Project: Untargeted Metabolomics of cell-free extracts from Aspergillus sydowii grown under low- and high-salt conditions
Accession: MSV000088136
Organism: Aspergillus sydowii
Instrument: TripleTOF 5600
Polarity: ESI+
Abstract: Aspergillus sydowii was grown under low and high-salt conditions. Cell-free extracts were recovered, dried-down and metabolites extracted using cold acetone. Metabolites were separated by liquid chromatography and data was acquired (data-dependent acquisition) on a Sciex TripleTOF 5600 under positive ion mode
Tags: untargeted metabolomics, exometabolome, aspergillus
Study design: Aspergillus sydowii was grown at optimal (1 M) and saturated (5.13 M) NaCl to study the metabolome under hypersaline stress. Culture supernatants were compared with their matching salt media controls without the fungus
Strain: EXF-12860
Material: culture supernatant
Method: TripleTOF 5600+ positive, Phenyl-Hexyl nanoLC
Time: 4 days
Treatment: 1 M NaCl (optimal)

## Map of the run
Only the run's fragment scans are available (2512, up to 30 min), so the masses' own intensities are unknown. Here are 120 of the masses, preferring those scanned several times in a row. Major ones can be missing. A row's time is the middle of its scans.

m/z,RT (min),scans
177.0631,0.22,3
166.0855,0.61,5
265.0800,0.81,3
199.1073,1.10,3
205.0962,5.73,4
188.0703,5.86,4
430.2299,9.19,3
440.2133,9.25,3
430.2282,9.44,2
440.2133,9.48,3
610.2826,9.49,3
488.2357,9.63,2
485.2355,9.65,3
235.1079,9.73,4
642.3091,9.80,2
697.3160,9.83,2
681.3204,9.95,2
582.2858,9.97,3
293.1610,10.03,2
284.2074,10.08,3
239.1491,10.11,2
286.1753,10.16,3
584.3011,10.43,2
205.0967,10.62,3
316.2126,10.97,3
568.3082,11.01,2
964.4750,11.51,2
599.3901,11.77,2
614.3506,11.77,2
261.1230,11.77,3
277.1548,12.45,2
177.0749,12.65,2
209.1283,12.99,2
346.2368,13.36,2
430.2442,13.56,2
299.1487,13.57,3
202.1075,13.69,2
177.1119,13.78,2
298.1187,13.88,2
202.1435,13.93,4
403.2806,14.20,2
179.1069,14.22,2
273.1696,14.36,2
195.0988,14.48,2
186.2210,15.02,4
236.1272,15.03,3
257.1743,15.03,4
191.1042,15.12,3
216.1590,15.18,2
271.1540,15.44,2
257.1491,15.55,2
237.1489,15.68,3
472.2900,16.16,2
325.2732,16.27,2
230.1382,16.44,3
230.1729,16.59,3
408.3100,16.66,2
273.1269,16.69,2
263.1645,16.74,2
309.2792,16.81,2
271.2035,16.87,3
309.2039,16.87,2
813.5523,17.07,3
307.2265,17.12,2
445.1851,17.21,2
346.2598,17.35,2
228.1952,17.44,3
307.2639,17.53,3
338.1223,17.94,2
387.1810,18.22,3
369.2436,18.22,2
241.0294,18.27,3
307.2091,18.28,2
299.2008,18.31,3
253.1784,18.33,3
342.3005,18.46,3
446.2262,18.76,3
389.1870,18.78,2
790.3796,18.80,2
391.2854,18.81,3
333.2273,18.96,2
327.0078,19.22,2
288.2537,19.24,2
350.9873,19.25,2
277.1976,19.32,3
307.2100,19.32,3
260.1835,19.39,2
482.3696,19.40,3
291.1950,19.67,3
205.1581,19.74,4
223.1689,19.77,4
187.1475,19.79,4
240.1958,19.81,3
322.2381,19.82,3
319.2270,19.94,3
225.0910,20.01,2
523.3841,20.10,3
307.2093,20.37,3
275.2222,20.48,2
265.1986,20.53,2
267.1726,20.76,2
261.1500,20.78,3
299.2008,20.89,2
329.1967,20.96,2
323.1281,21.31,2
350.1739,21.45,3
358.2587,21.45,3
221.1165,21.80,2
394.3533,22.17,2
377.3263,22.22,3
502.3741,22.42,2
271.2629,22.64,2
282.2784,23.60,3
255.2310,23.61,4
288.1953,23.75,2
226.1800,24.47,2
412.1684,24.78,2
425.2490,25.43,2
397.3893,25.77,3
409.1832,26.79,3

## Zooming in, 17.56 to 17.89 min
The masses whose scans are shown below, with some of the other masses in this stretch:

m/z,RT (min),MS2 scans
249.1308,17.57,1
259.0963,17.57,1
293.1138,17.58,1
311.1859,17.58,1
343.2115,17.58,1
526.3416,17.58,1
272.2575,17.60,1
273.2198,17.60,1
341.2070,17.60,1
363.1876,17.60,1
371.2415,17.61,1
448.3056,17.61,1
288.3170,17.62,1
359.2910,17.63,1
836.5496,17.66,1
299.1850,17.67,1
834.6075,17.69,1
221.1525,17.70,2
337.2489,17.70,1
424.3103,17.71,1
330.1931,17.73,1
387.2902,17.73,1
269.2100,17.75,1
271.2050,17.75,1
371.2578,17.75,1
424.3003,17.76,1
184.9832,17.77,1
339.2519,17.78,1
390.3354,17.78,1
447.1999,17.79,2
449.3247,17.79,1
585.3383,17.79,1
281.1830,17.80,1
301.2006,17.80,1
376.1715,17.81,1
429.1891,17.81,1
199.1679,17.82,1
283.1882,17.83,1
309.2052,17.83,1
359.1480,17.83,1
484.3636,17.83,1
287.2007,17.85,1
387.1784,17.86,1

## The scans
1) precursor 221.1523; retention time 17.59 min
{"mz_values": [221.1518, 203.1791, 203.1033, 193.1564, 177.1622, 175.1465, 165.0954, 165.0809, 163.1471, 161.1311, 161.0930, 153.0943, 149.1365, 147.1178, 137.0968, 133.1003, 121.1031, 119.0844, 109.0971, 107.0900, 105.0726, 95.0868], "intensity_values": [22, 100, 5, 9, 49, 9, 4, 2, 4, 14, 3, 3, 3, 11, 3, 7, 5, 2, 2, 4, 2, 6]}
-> Ion formula probably C14H21O2+. This scan alone may not settle the call.

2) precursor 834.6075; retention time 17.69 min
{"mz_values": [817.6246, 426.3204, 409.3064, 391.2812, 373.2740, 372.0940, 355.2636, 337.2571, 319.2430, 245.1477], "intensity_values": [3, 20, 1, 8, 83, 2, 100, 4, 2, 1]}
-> Composition C48H84NO10+; not identified further. Confidence 0.95.
Annotated peaks: 391.2812 C24H39O4+ | 373.2740 C24H37O3+ | 355.2636 C24H35O2+ | 337.2571 C17H37O6+

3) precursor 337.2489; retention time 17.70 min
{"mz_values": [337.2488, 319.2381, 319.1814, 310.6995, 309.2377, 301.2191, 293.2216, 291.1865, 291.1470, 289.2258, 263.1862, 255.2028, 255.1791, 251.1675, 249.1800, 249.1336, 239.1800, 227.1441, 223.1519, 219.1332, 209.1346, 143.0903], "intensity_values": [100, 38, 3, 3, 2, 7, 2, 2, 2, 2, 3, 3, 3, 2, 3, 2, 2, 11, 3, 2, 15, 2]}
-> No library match. Tentative formulas, best first: C19H33N2O3+, score 0.89. The first would be C19H32N2O3 as [M+H]+. Under C19H33N2O3+: fragment formulas: 319.2381 C19H31N2O2+, 293.2216 C17H29N2O2+, 289.2258 C18H29N2O+, 239.1800 C18H23+, 227.1441 C16H19O+, 209.1346 C16H17+. Mass differences fit H2O to 319.2381.

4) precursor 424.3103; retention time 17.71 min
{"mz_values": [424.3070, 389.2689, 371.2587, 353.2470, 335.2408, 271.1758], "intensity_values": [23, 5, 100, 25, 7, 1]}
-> Likely formula C24H38O5 ([M+NH4]+, ion C24H42NO5+). Confidence 0.91. Class: Steroids and steroid derivatives.
Annotated peaks: 424.3070 C24H42NO5+ precursor | 389.2689 C24H37O4+ | 371.2587 C24H35O3+ | 353.2470 C24H33O2+ | 335.2408 C24H31O+

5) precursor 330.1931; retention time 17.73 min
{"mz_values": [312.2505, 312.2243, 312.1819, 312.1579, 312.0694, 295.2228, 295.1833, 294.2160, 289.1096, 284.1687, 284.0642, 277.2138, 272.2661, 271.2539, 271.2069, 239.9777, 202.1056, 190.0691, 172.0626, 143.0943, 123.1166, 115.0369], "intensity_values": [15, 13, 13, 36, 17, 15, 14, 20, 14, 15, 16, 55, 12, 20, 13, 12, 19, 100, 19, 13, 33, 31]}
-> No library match. No formula scored well. Mass differences fit H2O to 312.1819, HCl to 294.2160.

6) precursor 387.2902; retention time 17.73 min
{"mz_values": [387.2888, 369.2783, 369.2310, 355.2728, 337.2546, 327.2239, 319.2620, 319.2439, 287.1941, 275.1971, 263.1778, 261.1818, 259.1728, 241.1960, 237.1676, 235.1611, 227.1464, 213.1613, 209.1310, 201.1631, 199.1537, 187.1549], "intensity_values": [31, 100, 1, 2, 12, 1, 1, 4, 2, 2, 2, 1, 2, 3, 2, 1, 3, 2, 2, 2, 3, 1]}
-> [M+H-2H2O]+ of C25H42O5; probably Cholic Acid, Methyl Ester, COC(=O)CCC(C)C1CCC2C3C(O)CC4CC(O)CCC4(C)C3CC(O)C12C or a near isomer. Confidence 0.77. Class: Steroids and steroid derivatives.
Annotated peaks: 387.2888 C25H39O3+ precursor | 369.2783 C25H37O2+ | 337.2546 C24H33O+ | 319.2439 C24H31+
Chance of each structure for C25H42O5 [M+H-2H2O]+: Cholic Acid, Methyl Ester, COC(=O)CCC(C)C1CCC2C3C(O)CC4CC(O)CCC4(C)C3CC(O)C12C 0.46 | Homocholic acid, CC(CCCC(=O)O)C1CCC2C3C(O)CC4CC(O)CCC4(C)C3CC(O)C12C 0.05 | not listed 0.49

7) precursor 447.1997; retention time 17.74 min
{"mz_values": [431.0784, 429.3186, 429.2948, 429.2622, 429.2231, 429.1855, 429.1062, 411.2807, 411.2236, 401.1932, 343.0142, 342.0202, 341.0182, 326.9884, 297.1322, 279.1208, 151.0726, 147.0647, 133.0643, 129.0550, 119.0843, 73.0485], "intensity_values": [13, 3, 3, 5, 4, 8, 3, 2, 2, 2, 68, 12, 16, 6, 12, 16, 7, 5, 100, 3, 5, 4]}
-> Likely formula C24H30O8 ([M+H]+, ion C24H31O8+). Confidence 0.76.
Annotated peaks: 297.1322 C15H21O6+ | 279.1208 C15H19O5+ | 147.0647 C6H11O4+ | 133.0643 C9H9O+ | 119.0843 C9H11+

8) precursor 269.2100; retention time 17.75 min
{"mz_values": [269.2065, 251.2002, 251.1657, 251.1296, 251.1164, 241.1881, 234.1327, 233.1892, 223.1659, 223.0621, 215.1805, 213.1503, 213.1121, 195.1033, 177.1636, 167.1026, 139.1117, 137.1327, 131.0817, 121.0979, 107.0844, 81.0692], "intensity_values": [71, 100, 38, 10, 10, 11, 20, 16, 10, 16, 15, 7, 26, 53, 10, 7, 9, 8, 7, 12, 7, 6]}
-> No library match. No formula scored well. Mass differences fit H2O to 251.2002, 2 H2O to 233.1892, 3 H2O to 215.1805.

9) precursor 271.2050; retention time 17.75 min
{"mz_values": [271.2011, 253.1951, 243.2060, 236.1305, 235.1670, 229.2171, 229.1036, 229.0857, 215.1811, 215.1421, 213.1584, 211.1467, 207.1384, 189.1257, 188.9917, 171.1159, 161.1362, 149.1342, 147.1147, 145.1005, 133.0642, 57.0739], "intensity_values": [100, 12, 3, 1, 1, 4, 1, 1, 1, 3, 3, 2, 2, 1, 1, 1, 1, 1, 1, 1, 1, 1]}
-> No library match. No formula scored well. Mass differences fit H2O to 253.1951, C4H8 to 215.1421. Fragments with one fitting formula: 149.1342 C11H17+.

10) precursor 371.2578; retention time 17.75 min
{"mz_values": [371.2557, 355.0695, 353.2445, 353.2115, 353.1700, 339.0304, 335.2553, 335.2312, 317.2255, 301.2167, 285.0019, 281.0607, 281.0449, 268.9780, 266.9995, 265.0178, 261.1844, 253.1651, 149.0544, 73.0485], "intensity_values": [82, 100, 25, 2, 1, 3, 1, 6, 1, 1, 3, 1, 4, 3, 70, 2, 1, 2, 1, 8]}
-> Ion formula probably C24H35O3+. Much of the strong signal is not assigned to this ion.

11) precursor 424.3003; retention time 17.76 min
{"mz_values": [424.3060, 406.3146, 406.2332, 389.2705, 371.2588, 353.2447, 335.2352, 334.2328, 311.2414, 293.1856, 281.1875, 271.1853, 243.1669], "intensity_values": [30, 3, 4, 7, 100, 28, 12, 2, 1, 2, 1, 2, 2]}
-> Tentatively 3-Dehydrocholic acid, CC(CCC(=O)O)C1CCC2C3C(O)CC4CC(=O)CCC4(C)C3CC(O)C12C (C24H38O5, [M+NH4]+). Confidence 0.67. Class: Steroids and steroid derivatives.
Annotated peaks: 424.3060 C24H42NO5+ precursor | 389.2705 C24H37O4+ | 371.2588 C24H35O3+ | 353.2447 C24H33O2+ | 335.2352 C24H31O+
Chance of each structure for C24H38O5 [M+NH4]+: 3-Dehydrocholic acid, CC(CCC(=O)O)C1CCC2C3C(O)CC4CC(=O)CCC4(C)C3CC(O)C12C 0.67 | not listed 0.33

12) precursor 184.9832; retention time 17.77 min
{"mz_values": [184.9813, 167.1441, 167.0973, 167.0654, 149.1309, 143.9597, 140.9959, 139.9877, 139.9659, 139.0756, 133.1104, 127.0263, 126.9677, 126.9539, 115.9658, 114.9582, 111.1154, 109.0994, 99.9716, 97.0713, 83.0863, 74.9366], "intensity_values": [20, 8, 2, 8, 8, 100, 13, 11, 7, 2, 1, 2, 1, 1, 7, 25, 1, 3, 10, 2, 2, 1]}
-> Reads as inorganic or metal-containing ion. Confidence 0.80.

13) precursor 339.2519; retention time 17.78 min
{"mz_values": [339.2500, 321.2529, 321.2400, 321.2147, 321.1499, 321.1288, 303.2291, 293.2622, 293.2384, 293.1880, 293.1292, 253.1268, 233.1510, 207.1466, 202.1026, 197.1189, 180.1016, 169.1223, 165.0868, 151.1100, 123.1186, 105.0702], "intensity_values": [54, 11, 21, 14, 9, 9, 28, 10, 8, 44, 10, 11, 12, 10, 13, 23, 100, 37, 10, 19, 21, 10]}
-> Ion formula probably C20H35O4+.

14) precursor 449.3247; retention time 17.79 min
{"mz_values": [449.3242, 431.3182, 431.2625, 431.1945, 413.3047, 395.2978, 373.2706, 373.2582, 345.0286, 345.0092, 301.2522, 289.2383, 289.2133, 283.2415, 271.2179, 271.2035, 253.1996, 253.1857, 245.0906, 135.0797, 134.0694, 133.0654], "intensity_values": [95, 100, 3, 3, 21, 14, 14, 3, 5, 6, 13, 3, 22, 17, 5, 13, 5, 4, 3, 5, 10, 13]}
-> Likely formula C27H44O5 ([M+H]+, ion C27H45O5+). Confidence 0.75.
Annotated peaks: 449.3242 C27H45O5+ precursor | 431.3182 C27H43O4+ | 413.3047 C27H41O3+ | 395.2978 C27H39O2+ | 373.2706 C24H37O3+ | 301.2522 C21H33O+ | 283.2415 C21H31+ | 271.2035 C19H27O+ | 135.0797 C9H11O+ | 133.0654 C9H9O+

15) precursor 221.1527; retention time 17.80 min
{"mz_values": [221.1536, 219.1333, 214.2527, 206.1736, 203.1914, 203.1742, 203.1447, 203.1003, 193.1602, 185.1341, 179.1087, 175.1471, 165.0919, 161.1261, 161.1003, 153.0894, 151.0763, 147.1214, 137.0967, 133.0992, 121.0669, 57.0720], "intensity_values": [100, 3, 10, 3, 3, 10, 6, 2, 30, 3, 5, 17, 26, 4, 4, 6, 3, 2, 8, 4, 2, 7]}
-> Likely formula C14H20O2 ([M+H]+, ion C14H21O2+). Confidence 0.92.
Annotated peaks: 221.1536 C14H21O2+ precursor | 203.1447 C14H19O+ | 193.1602 C13H21O+ | 185.1341 C14H17+ | 179.1087 C11H15O2+ | 175.1471 C13H19+ | 165.0919 C10H13O2+ | 151.0763 C9H11O2+ | 137.0967 C9H13O+
Chance of each structure for C14H20O2 [M+H]+: 2,6-Di-tert-butyl-1,4-benzoquinone, CC(C)(C)C1=CC(=O)C=C(C(C)(C)C)C1=O 0.14 | 3,5-Di-tert-butyl-o-benzoquinone, CC(C)(C)C1=CC(=O)C(=O)C(C(C)(C)C)=C1 0.11 | CC(C)(C)C1=CC(=O)C(C(C)(C)C)=CC1=O 0.05 | not listed 0.70

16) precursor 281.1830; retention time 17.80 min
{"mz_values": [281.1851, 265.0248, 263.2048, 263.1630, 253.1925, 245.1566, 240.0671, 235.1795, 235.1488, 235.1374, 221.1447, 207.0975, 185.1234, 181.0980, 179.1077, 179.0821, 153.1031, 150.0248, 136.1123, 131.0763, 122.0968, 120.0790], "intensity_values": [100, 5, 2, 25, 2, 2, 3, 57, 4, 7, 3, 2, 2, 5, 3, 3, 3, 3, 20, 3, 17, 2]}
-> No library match. No formula scored well. Mass differences fit CH2O2 to 235.1795.

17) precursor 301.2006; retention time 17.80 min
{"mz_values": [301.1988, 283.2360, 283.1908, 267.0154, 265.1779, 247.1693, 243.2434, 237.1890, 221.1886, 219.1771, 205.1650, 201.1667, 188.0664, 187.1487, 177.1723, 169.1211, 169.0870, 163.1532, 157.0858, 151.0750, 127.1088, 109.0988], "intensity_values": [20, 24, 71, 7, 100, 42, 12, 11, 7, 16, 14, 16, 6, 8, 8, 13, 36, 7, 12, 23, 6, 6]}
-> Likely formula C16H28O5 ([M+H]+, ion C16H29O5+). Confidence 0.75.
Annotated peaks: 301.1988 C16H29O5+ precursor | 283.1908 C16H27O4+ | 265.1779 C16H25O3+ | 247.1693 C16H23O2+ | 221.1886 C15H25O+ | 187.1487 C14H19+ | 169.1211 C10H17O2+ | 169.0870 C9H13O3+ | 157.0858 C8H13O3+ | 151.0750 C9H11O2+

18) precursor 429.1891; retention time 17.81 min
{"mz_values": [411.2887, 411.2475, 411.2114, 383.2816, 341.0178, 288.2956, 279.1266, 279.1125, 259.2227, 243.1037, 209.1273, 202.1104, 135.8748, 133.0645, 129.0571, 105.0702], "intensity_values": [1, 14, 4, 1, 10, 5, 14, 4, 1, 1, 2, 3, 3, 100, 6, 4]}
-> Elutes with scan 7, and the two masses fit one molecule, C24H30O8, as [M+H]+ there and [M+H-H2O]+ here. The ion is then C24H29O7+.
Annotated peaks: 133.0645 C9H9O+ | 105.0702 C8H9+

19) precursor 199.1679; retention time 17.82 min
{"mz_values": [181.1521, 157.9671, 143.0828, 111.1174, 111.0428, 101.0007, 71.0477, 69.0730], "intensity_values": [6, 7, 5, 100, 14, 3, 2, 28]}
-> Likely formula C12H22O2 ([M+H]+, ion C12H23O2+). This scan alone may not settle the call. Confidence 0.72.
Annotated peaks: 111.1174 C8H15+
Chance of each structure: 1-Octen-3-yl butyrate, C=CC(CCCCC)OC(=O)CCC as [M+H]+ 0.11 | CC(C)C(=O)OCC(C)(C)C(O)C(C)C as [M+H-H2O]+ 0.03 | not listed 0.86

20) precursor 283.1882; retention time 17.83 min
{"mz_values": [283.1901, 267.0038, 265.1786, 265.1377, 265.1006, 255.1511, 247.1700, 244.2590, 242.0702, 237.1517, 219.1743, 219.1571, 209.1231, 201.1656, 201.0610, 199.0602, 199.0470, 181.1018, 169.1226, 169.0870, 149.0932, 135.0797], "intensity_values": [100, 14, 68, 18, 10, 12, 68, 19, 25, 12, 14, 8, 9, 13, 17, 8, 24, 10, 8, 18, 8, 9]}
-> Elutes with scan 17, and together they fit one molecule, C16H28O5, as [M+H]+ there and [M+H-H2O]+ here. That would make the ion C16H27O4+.
Annotated peaks: 283.1901 C16H27O4+ precursor | 265.1786 C16H25O3+ | 247.1700 C16H23O2+ | 219.1743 C15H23O+ | 201.1656 C15H21+ | 181.1018 C14H13+ | 169.1226 C10H17O2+ | 169.0870 C9H13O3+ | 135.0797 C9H11O+

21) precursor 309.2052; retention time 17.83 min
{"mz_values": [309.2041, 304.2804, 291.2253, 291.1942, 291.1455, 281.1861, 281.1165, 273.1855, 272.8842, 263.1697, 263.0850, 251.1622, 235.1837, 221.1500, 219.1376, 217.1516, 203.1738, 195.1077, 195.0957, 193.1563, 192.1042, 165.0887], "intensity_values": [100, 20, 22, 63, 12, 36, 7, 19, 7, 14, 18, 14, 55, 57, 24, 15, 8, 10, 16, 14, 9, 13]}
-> Ion formula probably C18H29O4+. This scan alone may not settle the call.

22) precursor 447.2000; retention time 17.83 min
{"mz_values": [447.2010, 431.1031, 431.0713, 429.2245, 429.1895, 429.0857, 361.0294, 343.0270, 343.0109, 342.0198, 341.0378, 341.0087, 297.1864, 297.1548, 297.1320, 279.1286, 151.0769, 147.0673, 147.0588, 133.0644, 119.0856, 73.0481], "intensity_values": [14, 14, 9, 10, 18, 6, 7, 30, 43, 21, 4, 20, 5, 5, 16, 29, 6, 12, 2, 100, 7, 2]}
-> Composition C24H31O8+; not identified further. This scan alone may not settle the call.

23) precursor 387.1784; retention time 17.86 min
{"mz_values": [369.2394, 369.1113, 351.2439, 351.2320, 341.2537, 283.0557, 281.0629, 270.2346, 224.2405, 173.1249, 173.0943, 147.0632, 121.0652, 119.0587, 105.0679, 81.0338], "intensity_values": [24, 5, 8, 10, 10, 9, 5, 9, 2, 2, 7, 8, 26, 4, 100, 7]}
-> Ion formula probably C22H27O6+. This scan alone may not settle the call.

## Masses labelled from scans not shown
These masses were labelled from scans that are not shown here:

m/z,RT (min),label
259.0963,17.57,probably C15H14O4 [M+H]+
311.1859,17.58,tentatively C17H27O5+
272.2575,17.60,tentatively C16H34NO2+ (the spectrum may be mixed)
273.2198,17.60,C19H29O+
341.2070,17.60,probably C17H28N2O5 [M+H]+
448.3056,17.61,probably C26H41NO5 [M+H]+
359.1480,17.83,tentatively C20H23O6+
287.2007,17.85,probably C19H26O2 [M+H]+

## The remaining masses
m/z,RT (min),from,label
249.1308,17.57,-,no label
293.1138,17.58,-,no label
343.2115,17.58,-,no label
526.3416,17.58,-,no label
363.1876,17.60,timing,probably [M+Na]+ of the molecule that gives 341.2070 (C17H28N2O5)
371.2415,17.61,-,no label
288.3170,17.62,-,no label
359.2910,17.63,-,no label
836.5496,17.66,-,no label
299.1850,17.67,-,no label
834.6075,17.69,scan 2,C48H84NO10+
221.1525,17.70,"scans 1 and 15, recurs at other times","probably C14H20O2 [M+H]+ (perhaps background, or a peak's tail)"
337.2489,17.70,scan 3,no label
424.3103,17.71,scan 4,probably C24H38O5 [M+NH4]+
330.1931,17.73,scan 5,no label
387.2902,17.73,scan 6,"likely Cholic Acid, Methyl Ester or an isomer, C25H42O5 [M+H-2H2O]+"
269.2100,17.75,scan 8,no label
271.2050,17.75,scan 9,no label
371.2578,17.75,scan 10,tentatively C24H35O3+ (the spectrum may be mixed)
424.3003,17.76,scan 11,"tentatively 3-Dehydrocholic acid, C24H38O5 [M+NH4]+"
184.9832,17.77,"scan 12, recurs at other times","probably an inorganic or metal-containing ion (perhaps background, or a peak's tail)"
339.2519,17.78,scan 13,tentatively C20H35O4+
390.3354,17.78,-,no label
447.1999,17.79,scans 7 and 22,probably C24H30O8 [M+H]+
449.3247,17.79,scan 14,probably C27H44O5 [M+H]+
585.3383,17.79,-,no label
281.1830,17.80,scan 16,no label
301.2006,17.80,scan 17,probably C16H28O5 [M+H]+
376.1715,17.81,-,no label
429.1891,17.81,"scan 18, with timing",probably [M+H-H2O]+ of the molecule that gives 447.1999 (C24H30O8)
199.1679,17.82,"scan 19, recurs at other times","probably C12H22O2 [M+H]+ (perhaps background, or a peak's tail)"
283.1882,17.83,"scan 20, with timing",probably [M+H-H2O]+ of the molecule that gives 301.2006 (C16H28O5)
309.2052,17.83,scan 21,tentatively C18H29O4+
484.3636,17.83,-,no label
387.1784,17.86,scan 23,tentatively C22H27O6+

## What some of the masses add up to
- At 17.60 min, 2 masses probably come from one molecule, C17H28N2O5: 341.2070 [M+H]+ and 363.1876 [M+Na]+.
- At 17.79 min, 2 masses probably come from one molecule, C24H30O8: 447.1999 [M+H]+ and 429.1891 [M+H-H2O]+.
- At 17.80 min, 2 masses probably come from one molecule, C16H28O5: 301.2006 [M+H]+ and 283.1882 [M+H-H2O]+.